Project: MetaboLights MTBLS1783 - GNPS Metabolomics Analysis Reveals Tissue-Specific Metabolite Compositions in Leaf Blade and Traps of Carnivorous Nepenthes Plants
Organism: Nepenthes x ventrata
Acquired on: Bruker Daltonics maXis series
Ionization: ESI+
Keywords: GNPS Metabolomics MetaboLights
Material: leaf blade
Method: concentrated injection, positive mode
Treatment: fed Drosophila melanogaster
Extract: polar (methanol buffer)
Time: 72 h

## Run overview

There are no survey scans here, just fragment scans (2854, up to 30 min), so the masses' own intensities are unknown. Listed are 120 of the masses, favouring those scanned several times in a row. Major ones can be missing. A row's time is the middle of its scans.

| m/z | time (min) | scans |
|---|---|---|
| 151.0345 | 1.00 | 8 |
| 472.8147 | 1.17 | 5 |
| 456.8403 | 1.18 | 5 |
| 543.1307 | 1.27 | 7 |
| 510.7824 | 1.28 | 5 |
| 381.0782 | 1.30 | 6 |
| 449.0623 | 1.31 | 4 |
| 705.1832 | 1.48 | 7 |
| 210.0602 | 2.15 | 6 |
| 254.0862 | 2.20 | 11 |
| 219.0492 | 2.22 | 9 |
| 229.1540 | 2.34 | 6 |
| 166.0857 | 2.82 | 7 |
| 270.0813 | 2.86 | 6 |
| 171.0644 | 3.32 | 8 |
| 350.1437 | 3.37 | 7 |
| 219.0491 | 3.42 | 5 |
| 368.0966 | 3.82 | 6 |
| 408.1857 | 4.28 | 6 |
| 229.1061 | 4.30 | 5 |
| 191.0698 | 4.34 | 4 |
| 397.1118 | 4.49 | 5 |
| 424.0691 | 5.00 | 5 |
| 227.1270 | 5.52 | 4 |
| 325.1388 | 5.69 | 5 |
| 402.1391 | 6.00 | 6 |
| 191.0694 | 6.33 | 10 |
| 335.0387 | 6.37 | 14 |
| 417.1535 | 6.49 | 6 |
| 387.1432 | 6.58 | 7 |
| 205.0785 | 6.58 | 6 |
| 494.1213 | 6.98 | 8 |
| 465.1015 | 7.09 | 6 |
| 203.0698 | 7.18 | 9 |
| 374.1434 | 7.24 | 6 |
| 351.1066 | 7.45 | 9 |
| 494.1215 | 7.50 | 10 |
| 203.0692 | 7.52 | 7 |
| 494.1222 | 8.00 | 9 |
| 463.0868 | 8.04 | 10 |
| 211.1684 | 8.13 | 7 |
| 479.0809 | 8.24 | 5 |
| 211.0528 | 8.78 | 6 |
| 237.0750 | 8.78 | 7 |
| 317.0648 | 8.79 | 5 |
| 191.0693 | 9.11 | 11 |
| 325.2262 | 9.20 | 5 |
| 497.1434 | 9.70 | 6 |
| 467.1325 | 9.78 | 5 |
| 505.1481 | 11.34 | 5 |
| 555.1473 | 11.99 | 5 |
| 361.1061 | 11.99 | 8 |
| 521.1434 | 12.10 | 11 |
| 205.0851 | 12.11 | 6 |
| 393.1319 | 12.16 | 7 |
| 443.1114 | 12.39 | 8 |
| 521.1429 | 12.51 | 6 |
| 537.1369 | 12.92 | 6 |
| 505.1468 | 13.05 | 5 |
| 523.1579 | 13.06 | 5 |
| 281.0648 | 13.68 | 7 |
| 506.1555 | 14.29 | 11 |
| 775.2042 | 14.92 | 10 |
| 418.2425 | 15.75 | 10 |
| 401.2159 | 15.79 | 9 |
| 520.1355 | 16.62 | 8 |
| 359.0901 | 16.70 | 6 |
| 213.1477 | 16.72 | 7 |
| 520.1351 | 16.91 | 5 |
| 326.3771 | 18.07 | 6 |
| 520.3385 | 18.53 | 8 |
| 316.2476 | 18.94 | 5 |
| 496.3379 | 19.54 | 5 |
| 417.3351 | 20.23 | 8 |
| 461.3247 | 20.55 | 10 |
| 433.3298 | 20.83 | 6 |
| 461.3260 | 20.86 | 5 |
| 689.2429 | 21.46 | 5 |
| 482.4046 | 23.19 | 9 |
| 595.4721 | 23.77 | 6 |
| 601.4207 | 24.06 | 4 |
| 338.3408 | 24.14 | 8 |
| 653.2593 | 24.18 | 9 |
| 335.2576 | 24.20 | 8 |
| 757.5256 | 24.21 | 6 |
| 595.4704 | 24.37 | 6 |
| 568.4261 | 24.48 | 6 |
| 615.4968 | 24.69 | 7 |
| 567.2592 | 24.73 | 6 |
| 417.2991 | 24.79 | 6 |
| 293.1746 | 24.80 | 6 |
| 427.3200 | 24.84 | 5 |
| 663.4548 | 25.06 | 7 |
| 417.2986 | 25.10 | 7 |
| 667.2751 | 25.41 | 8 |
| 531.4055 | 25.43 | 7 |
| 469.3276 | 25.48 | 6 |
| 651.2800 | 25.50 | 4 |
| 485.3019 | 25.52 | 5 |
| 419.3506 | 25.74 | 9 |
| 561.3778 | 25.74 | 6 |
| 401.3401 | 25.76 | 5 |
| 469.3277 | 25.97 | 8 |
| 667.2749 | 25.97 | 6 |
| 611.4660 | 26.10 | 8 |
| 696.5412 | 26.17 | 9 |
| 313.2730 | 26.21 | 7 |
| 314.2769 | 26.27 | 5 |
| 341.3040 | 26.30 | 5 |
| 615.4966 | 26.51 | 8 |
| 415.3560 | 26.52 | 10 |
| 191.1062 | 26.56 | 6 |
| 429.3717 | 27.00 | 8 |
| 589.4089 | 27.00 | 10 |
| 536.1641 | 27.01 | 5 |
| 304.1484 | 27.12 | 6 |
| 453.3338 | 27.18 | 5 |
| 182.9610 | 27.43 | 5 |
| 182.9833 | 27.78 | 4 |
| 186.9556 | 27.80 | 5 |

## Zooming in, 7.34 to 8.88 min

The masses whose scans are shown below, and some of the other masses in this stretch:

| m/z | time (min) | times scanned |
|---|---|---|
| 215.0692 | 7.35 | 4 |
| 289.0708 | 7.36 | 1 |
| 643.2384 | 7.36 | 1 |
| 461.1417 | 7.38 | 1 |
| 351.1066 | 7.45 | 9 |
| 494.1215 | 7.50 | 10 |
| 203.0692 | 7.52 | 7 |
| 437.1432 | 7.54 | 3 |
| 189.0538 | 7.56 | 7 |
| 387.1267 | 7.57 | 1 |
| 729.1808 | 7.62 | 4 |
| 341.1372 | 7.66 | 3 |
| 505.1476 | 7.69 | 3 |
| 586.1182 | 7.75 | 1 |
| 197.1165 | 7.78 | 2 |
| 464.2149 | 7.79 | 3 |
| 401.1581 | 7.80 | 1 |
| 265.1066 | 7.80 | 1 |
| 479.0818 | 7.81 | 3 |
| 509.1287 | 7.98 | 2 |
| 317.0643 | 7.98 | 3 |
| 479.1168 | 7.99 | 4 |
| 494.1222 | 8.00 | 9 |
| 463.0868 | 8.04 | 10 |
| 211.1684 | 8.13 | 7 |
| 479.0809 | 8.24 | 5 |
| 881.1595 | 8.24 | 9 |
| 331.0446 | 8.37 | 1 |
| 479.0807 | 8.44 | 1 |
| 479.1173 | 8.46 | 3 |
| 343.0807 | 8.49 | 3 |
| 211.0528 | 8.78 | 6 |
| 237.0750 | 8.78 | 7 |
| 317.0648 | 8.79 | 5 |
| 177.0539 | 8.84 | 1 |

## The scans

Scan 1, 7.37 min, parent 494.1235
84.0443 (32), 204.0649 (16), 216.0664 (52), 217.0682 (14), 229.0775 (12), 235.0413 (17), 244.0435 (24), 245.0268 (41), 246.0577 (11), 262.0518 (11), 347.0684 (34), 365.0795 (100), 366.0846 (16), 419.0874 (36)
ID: Ion formula probably C21H24N3O9S+.
Possible structures for C21H23N3O9S [M+H]+ (probability):
CC1=C(SCC(NC(=O)CCC(N)C(=O)O)C(=O)NCC(=O)O)C(=O)c2c(O)cccc2C1=O, p=0.12
something else, p=0.88
Fragment ions:
419.0874: C19H19N2O7S+ (C2H5NO2 lost)
365.0795: C16H17N2O6S+
347.0684: C16H15N2O5S+
262.0518: C13H12NO3S+
245.0268: C13H9O3S+
235.0413: C12H11O3S+
204.0649: C11H10NO3+
84.0443: C4H6NO+

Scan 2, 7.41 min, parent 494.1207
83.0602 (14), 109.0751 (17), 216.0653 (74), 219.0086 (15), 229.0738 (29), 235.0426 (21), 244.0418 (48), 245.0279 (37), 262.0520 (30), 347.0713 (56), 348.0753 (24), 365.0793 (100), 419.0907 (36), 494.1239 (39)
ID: Ion C21H24N3O9S+, likely [M+H]+ of C21H23N3O9S; structure open.
Possible structures for C21H23N3O9S [M+H]+ (probability):
CC1=C(SCC(NC(=O)CCC(N)C(=O)O)C(=O)NCC(=O)O)C(=O)c2c(O)cccc2C1=O, p=0.50
something else, p=0.50
Fragment ions:
494.1239: C21H24N3O9S+ (precursor)
419.0907: C19H19N2O7S+ (C2H5NO2 lost)
365.0793: C16H17N2O6S+
347.0713: C19H13N3O2S+•
262.0520: C13H12NO3S+
245.0279: C9H9O8+
235.0426: C12H11O3S+
229.0738: C7H17O6S+
219.0086: C9H5N3O2S+•
109.0751: C6H9N2+
83.0602: C4H7N2+

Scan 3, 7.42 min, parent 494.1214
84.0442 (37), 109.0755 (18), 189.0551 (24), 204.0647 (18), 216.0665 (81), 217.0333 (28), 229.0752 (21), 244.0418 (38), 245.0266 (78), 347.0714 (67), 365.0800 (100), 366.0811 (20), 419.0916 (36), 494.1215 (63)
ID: Ion C21H24N3O9S+, likely [M+H]+ of C21H23N3O9S; structure open. Likely class: Carboxylic acids and derivatives.
Possible structures for C21H23N3O9S [M+H]+ (probability):
CC1=C(SCC(NC(=O)CCC(N)C(=O)O)C(=O)NCC(=O)O)C(=O)c2c(O)cccc2C1=O, p=0.50
something else, p=0.50
Fragment ions:
494.1215: C21H24N3O9S+ (precursor)
419.0916: C19H19N2O7S+ (C2H5NO2 lost)
365.0800: C16H17N2O6S+
347.0714: C19H13N3O2S+•
245.0266: C13H9O3S+
229.0752: C16H9N2+
217.0333: C8H9O7+
216.0665: C15H8N2+•
204.0647: C11H10NO3+
189.0551: C11H9O3+
109.0755: C6H9N2+
84.0442: C4H6NO+

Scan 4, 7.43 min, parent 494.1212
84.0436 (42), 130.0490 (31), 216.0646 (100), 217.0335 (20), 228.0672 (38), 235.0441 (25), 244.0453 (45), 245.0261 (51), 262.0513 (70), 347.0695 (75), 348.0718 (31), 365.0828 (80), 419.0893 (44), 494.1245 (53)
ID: Ion C21H24N3O9S+, likely [M+H]+ of C21H23N3O9S; structure open. Likely class: Carboxylic acids and derivatives.
Possible structures for C21H23N3O9S [M+H]+ (probability):
CC1=C(SCC(NC(=O)CCC(N)C(=O)O)C(=O)NCC(=O)O)C(=O)c2c(O)cccc2C1=O, p=0.50
something else, p=0.50
Fragment ions:
494.1245: C21H24N3O9S+ (precursor)
419.0893: C19H19N2O7S+ (C2H5NO2 lost)
347.0695: C16H15N2O5S+
262.0513: C13H12NO3S+
245.0261: C13H9O3S+
244.0453: C9H10NO7+
235.0441: C8H11O8+
217.0335: C8H9O7+
130.0490: C5H8NO3+
84.0436: C4H6NO+

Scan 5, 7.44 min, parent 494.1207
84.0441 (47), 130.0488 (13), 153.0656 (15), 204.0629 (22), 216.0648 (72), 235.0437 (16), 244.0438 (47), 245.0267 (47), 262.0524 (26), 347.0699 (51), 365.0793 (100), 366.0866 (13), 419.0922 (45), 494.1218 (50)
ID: Ion formula probably C21H24N3O9S+.
Possible structures for C21H23N3O9S [M+H]+ (probability):
CC1=C(SCC(NC(=O)CCC(N)C(=O)O)C(=O)NCC(=O)O)C(=O)c2c(O)cccc2C1=O, p=0.12
something else, p=0.88
Fragment ions:
494.1218: C21H24N3O9S+ (precursor)
419.0922: C19H19N2O7S+ (C2H5NO2 lost)
365.0793: C16H17N2O6S+
347.0699: C16H15N2O5S+
262.0524: C13H12NO3S+
245.0267: C13H9O3S+
244.0438: C9H10NO7+
235.0437: C8H11O8+
153.0656: C7H9N2O2+
130.0488: C5H8NO3+
84.0441: C4H6NO+

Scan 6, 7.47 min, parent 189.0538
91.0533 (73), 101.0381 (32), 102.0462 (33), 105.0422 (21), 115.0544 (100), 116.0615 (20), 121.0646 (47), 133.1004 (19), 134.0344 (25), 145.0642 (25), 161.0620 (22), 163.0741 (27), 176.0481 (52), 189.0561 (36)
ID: The ion is C11H9O3+.

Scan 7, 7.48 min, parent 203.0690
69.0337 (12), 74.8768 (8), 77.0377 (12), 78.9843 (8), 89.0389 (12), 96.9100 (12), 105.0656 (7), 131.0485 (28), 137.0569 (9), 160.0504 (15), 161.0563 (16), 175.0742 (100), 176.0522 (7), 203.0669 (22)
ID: The ion is C12H11O3+.
Fragment ions:
175.0742: C11H11O2+ (CO lost)
131.0485: C9H7O+ (C3H4O2 lost)
89.0389: C7H5+
77.0377: C6H5+
69.0337: C4H5O+

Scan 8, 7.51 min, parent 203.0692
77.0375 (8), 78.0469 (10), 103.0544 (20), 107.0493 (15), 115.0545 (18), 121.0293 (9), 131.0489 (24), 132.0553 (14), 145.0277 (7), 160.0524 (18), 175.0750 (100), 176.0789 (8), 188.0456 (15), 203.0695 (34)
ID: The ion is C12H11O3+.
Fragment ions:
203.0695: C12H11O3+ (precursor)
188.0456: C11H8O3+•
175.0750: C11H11O2+ (CO lost)
160.0524: C10H8O2+•
145.0277: C9H5O2+ (C3H6O lost)
131.0489: C9H7O+ (C3H4O2 lost)
115.0545: C9H7+ (C3H4O3 lost)
107.0493: C7H7O+ (C5H4O2 lost)
103.0544: C8H7+
78.0469: C6H6+•
77.0375: C6H5+

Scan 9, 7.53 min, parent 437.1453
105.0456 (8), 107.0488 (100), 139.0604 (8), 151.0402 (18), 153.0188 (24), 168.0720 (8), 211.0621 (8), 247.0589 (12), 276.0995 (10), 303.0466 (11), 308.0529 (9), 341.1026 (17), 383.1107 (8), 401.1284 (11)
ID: Likely Nothofagin, O=C(CCc1ccc(O)cc1)c1c(O)cc(O)c(C2OC(CO)C(O)C(O)C2O)c1O or a close isomer (C21H24O10, [M+H]+). A better scan would help confirm this.
Possible structures for C21H24O10 [M+H]+ (probability):
Phloridzin, O=C(CCc1ccc(O)cc1)c1c(O)cc(O)cc1OC1OC(CO)C(O)C(O)C1O, p=0.08
Nothofagin, O=C(CCc1ccc(O)cc1)c1c(O)cc(O)c(C2OC(CO)C(O)C(O)C2O)c1O, p=0.08
O=C(CCc1ccc(O)cc1)c1c(O)cc(O)cc1OC1OC(O)C(O)C(CO)C1O, p=0.06
O=C(CCc1ccc(OC2OC(CO)C(O)C(O)C2O)cc1)c1c(O)cc(O)cc1O, p=0.03
something else, p=0.75
Fragment ions:
383.1107: C21H19O7+ (3 H2O lost)
341.1026: C19H17O6+
276.0995: C15H16O5+•
247.0589: C13H11O5+
153.0188: C7H5O4+
139.0604: C4H11O5+
107.0488: C7H7O+

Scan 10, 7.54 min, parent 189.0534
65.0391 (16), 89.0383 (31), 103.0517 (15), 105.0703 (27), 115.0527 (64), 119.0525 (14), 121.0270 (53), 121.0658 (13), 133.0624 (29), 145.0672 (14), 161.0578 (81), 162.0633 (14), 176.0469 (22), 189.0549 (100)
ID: The ion is C11H9O3+. A better scan would help confirm this.

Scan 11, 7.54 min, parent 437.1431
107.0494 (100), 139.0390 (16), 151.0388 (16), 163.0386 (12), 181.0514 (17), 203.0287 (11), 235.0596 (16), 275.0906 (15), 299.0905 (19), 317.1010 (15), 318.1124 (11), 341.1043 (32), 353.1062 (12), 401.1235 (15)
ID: Tentatively Nothofagin, O=C(CCc1ccc(O)cc1)c1c(O)cc(O)c(C2OC(CO)C(O)C(O)C2O)c1O or a related isomer (C21H24O10, [M+H]+).
Possible structures for C21H24O10 [M+H]+ (probability):
Nothofagin, O=C(CCc1ccc(O)cc1)c1c(O)cc(O)c(C2OC(CO)C(O)C(O)C2O)c1O, p=0.14
Phloridzin, O=C(CCc1ccc(O)cc1)c1c(O)cc(O)cc1OC1OC(CO)C(O)C(O)C1O, p=0.04
something else, p=0.82
Fragment ions:
401.1235: C21H21O8+ (2 H2O lost)
317.1010: C17H17O6+
299.0905: C17H15O5+
275.0906: C15H15O5+
235.0596: C12H11O5+
163.0386: C9H7O3+
151.0388: C8H7O3+
139.0390: C7H7O3+
107.0494: C7H7O+

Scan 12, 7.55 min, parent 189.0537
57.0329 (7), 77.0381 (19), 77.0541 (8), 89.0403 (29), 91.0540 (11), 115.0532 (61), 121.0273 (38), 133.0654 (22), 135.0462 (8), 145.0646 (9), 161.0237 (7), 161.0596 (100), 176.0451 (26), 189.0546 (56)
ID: Tentatively Plumbagin, CC1=CC(=O)c2c(O)cccc2C1=O or a related isomer (C11H8O3, [M+H]+).
Possible structures for C11H8O3 [M+H]+ (probability):
Plumbagin, CC1=CC(=O)c2c(O)cccc2C1=O, p=0.31
Isoplumbagin, CC1=CC(=O)c2cccc(O)c2C1=O, p=0.07
something else, p=0.62
Fragment ions:
189.0546: C11H9O3+ (precursor)
161.0596: C10H9O2+ (CO lost)
161.0237: C9H5O3+ (C2H4 lost)
145.0646: C10H9O+ (CO2 lost)
133.0654: C9H9O+ (C2O2 lost)
121.0273: C7H5O2+ (C4H4O lost)
115.0532: C9H7+ (C2H2O3 lost)
91.0540: C7H7+ (C4H2O3 lost)
77.0381: C6H5+
57.0329: C3H5O+

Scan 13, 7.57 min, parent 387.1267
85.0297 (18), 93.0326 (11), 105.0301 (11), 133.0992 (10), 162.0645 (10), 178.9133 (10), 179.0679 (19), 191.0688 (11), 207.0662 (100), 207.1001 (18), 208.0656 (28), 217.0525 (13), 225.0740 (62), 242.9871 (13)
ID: Precursor loses C6H10O5 to 225.0740.

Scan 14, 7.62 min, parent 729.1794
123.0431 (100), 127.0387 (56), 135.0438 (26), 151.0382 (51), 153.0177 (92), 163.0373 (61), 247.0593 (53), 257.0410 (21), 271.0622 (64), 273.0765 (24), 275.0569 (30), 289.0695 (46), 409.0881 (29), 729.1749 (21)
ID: Ion C38H33O15+, likely [M+H]+ of C38H32O15; structure open. Likely class: Flavonoids.
Fragment ions:
729.1749: C38H33O15+ (precursor)
289.0695: C15H13O6+
273.0765: C15H13O5+
247.0593: C13H11O5+
153.0177: C7H5O4+
151.0382: C8H7O3+
135.0438: C8H7O2+
127.0387: C6H7O3+
123.0431: C7H7O2+

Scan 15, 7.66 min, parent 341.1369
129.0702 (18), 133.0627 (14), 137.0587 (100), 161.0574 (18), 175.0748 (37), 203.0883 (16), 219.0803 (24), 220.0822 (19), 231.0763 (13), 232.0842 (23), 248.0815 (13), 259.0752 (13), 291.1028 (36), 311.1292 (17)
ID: The ion is C20H21O5+.
Fragment ions:
259.0752: C18H11O2+
248.0815: C17H12O2+•
219.0803: C16H11O+
175.0748: C11H11O2+
137.0587: C8H9O2+
129.0702: C10H9+

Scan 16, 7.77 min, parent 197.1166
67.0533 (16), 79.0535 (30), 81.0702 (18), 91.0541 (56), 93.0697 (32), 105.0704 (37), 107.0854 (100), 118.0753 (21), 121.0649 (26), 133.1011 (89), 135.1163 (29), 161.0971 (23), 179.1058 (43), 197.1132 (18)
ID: Tentative: Loliolide (C11H16O3, [M+H]+), CC1(C)CC(O)CC2(C)OC(=O)C=C12, or a close isomer. Belongs to Organoheterocyclic compounds > Benzofurans.
Fragment ions:
179.1058: C11H15O2+ (H2O lost)
135.1163: C10H15+ (CH2O3 lost)
133.1011: C10H13+ (CH2O2 + H2O lost)
121.0649: C8H9O+ (C3H8O2 lost)
107.0854: C8H11+ (C3H6O3 lost)
105.0704: C8H9+ (C3H8O3 lost)
93.0697: C7H9+
91.0541: C7H7+
81.0702: C6H9+
79.0535: C6H7+

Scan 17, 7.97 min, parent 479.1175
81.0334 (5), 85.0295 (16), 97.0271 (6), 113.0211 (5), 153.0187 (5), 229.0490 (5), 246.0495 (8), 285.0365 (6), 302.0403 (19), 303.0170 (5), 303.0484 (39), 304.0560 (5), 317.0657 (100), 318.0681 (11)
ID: The ion is C22H23O12+. Likely class: Flavonoids.
Fragment ions:
317.0657: C16H13O7+
303.0484: C15H11O7+
302.0403: C15H10O7+•
229.0490: C13H9O4+
153.0187: C7H5O4+
81.0334: C5H5O+

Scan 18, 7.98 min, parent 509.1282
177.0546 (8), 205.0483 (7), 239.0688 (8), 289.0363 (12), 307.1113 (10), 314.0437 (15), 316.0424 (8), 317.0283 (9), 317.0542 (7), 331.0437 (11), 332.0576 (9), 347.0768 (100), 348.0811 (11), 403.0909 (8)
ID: Ion C23H25O13+, likely [M+H]+ of C23H24O13; structure open.
Fragment ions:
347.0768: C17H15O8+
331.0437: C16H11O8+
317.0283: C15H9O8+
239.0688: C15H11O3+
205.0483: C11H9O4+
177.0546: C10H9O3+

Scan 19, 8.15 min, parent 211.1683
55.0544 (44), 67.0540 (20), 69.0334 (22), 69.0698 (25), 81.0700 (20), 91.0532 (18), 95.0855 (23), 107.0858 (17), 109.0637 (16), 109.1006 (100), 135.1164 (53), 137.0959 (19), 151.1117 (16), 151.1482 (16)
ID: The ion is C13H23O2+.
Fragment ions:
151.1482: C11H19+ (C2H4O2 lost)
151.1117: C10H15O+ (C3H8O lost)
137.0959: C9H13O+ (C4H10O lost)
135.1164: C10H15+ (C3H8O2 lost)
109.1006: C8H13+
109.0637: C7H9O+
107.0858: C8H11+
95.0855: C7H11+
91.0532: C7H7+
81.0700: C6H9+
69.0698: C5H9+
69.0334: C4H5O+
67.0540: C5H7+
55.0544: C4H7+

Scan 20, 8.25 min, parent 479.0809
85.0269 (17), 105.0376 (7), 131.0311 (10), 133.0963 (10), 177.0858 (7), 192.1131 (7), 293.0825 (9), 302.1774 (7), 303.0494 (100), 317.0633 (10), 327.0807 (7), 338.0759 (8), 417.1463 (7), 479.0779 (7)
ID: Tentatively Quercetin-3-O-glucuronide, O=C(O)C1OC(Oc2c(-c3ccc(O)c(O)c3)oc3cc(O)cc(O)c3c2=O)C(O)C(O)C1O or a related isomer (C21H18O13, [M+H]+). Likely class: Flavonoids.
Possible structures for C21H18O13 [M+H]+ (probability):
Quercetin-3-O-glucuronide, O=C(O)C1OC(Oc2c(-c3ccc(O)c(O)c3)oc3cc(O)cc(O)c3c2=O)C(O)C(O)C1O, p=0.32
something else, p=0.68
Fragment ions:
479.0779: C21H19O13+ (precursor)
317.0633: C16H13O7+
303.0494: C15H11O7+

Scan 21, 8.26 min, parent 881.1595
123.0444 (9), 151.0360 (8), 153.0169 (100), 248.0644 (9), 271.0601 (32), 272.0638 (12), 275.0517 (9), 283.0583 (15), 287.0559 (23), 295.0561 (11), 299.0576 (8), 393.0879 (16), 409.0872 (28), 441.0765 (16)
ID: Ion formula probably C34H41O25S+. A better scan would help confirm this.
Fragment ions:
299.0576: C13H15O6S+
295.0561: C21H11S+
287.0559: C15H11O6+
275.0517: C18H11OS+
271.0601: C15H11O5+
123.0444: C7H7O2+

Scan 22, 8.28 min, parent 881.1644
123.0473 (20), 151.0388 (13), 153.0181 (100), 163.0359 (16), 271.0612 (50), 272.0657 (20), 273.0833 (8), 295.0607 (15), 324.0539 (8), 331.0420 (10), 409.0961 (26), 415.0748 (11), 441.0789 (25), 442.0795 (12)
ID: Ion formula probably C34H41O25S+. A better scan would help confirm this.
Fragment ions:
331.0420: C20H11O3S+
295.0607: C17H11O5+
153.0181: C7H5O4+
151.0388: C8H7O3+
123.0473: C4H11O2S+

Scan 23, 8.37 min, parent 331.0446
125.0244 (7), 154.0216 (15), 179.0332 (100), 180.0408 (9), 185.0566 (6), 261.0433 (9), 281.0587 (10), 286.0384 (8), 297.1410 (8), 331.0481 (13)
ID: Ion C16H11O8+, likely [M+H]+ of C16H10O8; structure open. A better scan would help confirm this.
Fragment ions:
331.0481: C16H11O8+ (precursor)
179.0332: C9H7O4+

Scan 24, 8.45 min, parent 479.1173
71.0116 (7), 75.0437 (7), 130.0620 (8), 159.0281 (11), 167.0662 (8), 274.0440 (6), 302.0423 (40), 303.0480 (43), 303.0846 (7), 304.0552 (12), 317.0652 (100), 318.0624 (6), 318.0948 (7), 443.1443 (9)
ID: The ion is C22H23O12+.
Fragment ions:
317.0652: C16H13O7+
303.0846: C16H15O6+
303.0480: C15H11O7+
302.0423: C15H10O7+•
159.0281: C6H7O5+
75.0437: C3H7O2+

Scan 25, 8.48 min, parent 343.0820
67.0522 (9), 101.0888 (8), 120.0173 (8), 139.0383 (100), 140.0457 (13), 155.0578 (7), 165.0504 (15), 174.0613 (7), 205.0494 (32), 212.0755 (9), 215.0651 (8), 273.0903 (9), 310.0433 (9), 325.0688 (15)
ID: Ion formula probably C18H15O7+. A better scan would help confirm this.
Fragment ions:
325.0688: C18H13O6+ (H2O lost)
205.0494: C11H9O4+
140.0457: C7H8O3+•
139.0383: C7H7O3+

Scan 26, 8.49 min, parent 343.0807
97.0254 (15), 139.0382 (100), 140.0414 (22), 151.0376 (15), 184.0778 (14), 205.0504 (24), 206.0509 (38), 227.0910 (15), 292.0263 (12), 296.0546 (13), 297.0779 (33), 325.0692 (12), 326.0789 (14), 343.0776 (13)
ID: Ion formula probably C18H15O7+. A better scan would help confirm this.

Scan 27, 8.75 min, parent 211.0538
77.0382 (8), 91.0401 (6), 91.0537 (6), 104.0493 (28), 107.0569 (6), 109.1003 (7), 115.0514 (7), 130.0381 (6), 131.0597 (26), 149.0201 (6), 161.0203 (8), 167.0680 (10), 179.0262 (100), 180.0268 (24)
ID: Ion C9H11N2O2S+, likely [M+H]+ of C9H10N2O2S; structure open. A better scan would help confirm this.
Fragment ions:
179.0262: C8H7N2OS+ (CH4O lost)
131.0597: C8H7N2+ (CH4O2S lost)
104.0493: C7H6N+
91.0537: C7H7+
77.0382: C6H5+

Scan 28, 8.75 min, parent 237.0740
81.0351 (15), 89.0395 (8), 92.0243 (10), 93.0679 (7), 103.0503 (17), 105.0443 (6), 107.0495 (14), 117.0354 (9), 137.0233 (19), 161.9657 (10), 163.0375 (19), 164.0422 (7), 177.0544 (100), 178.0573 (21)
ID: Ion formula probably C12H13O5+. A better scan would help confirm this.
Possible structures for C12H12O5 [M+H]+ (probability):
O-acetylferulic acid, COc1cc(C=CC(=O)O)ccc1OC(C)=O, p=0.11
something else, p=0.89
Fragment ions:
177.0544: C10H9O3+ (C2H4O2 lost)
137.0233: C7H5O3+
107.0495: C7H7O+

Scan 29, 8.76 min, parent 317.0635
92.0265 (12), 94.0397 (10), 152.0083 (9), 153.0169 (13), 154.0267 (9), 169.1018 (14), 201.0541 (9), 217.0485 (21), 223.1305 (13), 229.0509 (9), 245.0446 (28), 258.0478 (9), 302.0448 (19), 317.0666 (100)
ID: The ion is C16H13O7+.

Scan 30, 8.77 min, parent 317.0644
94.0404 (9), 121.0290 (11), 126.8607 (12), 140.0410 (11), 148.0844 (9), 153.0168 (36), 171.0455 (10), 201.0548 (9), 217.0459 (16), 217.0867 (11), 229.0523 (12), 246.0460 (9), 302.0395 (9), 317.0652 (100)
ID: The ion is C16H13O7+.

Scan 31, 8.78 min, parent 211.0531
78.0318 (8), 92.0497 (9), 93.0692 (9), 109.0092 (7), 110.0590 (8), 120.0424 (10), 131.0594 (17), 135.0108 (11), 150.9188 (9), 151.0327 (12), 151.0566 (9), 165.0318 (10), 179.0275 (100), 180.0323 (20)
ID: Ion formula probably C9H11N2O2S+.
Fragment ions:
179.0275: C8H7N2OS+ (CH4O lost)
151.0327: C7H7N2S+ (C2H4O2 lost)
131.0594: C8H7N2+ (CH4O2S lost)
110.0590: C6H8NO+
93.0692: C7H9+
92.0497: C6H6N+

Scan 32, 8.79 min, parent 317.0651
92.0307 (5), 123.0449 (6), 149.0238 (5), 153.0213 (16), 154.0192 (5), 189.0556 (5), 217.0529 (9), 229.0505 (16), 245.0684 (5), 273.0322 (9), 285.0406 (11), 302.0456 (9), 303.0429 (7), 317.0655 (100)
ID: The ion is C16H13O7+.

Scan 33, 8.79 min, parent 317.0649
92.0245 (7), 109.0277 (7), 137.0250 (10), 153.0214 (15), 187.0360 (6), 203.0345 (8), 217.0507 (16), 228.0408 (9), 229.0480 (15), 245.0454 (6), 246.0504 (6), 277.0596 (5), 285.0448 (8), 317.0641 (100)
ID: The ion is C16H13O7+.

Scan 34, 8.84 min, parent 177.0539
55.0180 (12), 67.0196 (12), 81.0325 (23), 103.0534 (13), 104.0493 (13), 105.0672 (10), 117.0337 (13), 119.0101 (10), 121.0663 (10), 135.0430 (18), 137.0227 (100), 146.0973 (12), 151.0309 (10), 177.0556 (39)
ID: The ion is C10H9O3+.
Fragment ions:
177.0556: C10H9O3+ (precursor)
137.0227: C7H5O3+ (C3H4 lost)
135.0430: C8H7O2+ (C2H2O lost)
117.0337: C8H5O+ (C2H4O2 lost)
103.0534: C8H7+ (C2H2O3 lost)
81.0325: C5H5O+ (C5H4O2 lost)
55.0180: C3H3O+

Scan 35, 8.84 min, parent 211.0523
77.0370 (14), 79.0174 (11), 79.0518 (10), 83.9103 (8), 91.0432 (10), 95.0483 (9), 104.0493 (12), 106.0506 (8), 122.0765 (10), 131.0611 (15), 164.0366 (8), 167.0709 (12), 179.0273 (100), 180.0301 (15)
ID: Ion C9H11N2O2S+, likely [M+H]+ of C9H10N2O2S; structure open.
Fragment ions:
179.0273: C8H7N2OS+ (CH4O lost)
131.0611: C8H7N2+ (CH4O2S lost)
104.0493: C7H6N+
95.0483: C6H7O+
79.0174: C5H3O+

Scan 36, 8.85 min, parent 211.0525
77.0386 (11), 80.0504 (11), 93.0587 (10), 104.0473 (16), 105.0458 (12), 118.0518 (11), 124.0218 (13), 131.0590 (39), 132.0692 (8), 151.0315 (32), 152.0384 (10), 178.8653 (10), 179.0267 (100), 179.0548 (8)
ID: Ion C9H11N2O2S+, likely [M+H]+ of C9H10N2O2S; structure open. A better scan would help confirm this.
Fragment ions:
179.0267: C8H7N2OS+ (CH4O lost)
151.0315: C7H7N2S+ (C2H4O2 lost)
124.0218: C6H6NS+ (C3H5NO2 lost)
118.0518: C7H6N2+•
77.0386: C6H5+

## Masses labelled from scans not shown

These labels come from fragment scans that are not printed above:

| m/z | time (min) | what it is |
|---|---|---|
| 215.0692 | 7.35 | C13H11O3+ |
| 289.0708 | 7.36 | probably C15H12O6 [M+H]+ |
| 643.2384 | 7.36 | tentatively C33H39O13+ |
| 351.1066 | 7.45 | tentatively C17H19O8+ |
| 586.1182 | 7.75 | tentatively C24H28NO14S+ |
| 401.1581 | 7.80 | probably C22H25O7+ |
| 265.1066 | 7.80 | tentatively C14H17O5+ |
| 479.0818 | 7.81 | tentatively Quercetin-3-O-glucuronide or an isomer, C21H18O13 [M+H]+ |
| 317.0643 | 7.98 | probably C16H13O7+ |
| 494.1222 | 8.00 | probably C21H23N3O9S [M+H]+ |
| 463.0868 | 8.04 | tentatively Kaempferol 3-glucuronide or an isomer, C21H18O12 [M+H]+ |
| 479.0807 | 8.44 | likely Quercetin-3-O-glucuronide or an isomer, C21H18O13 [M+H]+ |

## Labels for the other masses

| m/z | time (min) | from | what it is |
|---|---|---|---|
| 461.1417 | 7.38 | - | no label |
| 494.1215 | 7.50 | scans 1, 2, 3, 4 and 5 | probably C21H23N3O9S [M+H]+ |
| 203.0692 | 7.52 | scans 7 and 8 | C12H11O3+ |
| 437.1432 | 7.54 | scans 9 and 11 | likely Nothofagin or an isomer, C21H24O10 [M+H]+ |
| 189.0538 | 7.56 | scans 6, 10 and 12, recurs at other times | tentatively Plumbagin or an isomer, C11H8O3 [M+H]+ (perhaps background, or a peak's tail) |
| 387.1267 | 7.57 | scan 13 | no label |
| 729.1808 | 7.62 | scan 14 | probably C38H32O15 [M+H]+ |
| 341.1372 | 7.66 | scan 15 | C20H21O5+ |
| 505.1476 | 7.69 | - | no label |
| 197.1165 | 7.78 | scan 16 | tentatively Loliolide or an isomer, C11H16O3 [M+H]+ |
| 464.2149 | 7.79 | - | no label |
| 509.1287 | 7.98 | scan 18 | probably C23H24O13 [M+H]+ |
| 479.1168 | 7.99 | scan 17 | C22H23O12+ |
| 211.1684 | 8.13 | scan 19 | C13H23O2+ |
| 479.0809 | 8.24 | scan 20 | tentatively Quercetin-3-O-glucuronide or an isomer, C21H18O13 [M+H]+ |
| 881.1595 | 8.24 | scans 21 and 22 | tentatively C34H41O25S+ |
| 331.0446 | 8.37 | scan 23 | probably C16H10O8 [M+H]+ |
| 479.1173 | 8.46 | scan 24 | C22H23O12+ |
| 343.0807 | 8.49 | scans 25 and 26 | tentatively C18H15O7+ |
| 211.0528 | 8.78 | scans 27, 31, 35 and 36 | probably C9H10N2O2S [M+H]+ |
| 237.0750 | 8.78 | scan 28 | tentatively C12H13O5+ |
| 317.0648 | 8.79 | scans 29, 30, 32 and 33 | probably C16H13O7+ |
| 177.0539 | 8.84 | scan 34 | C10H9O3+ |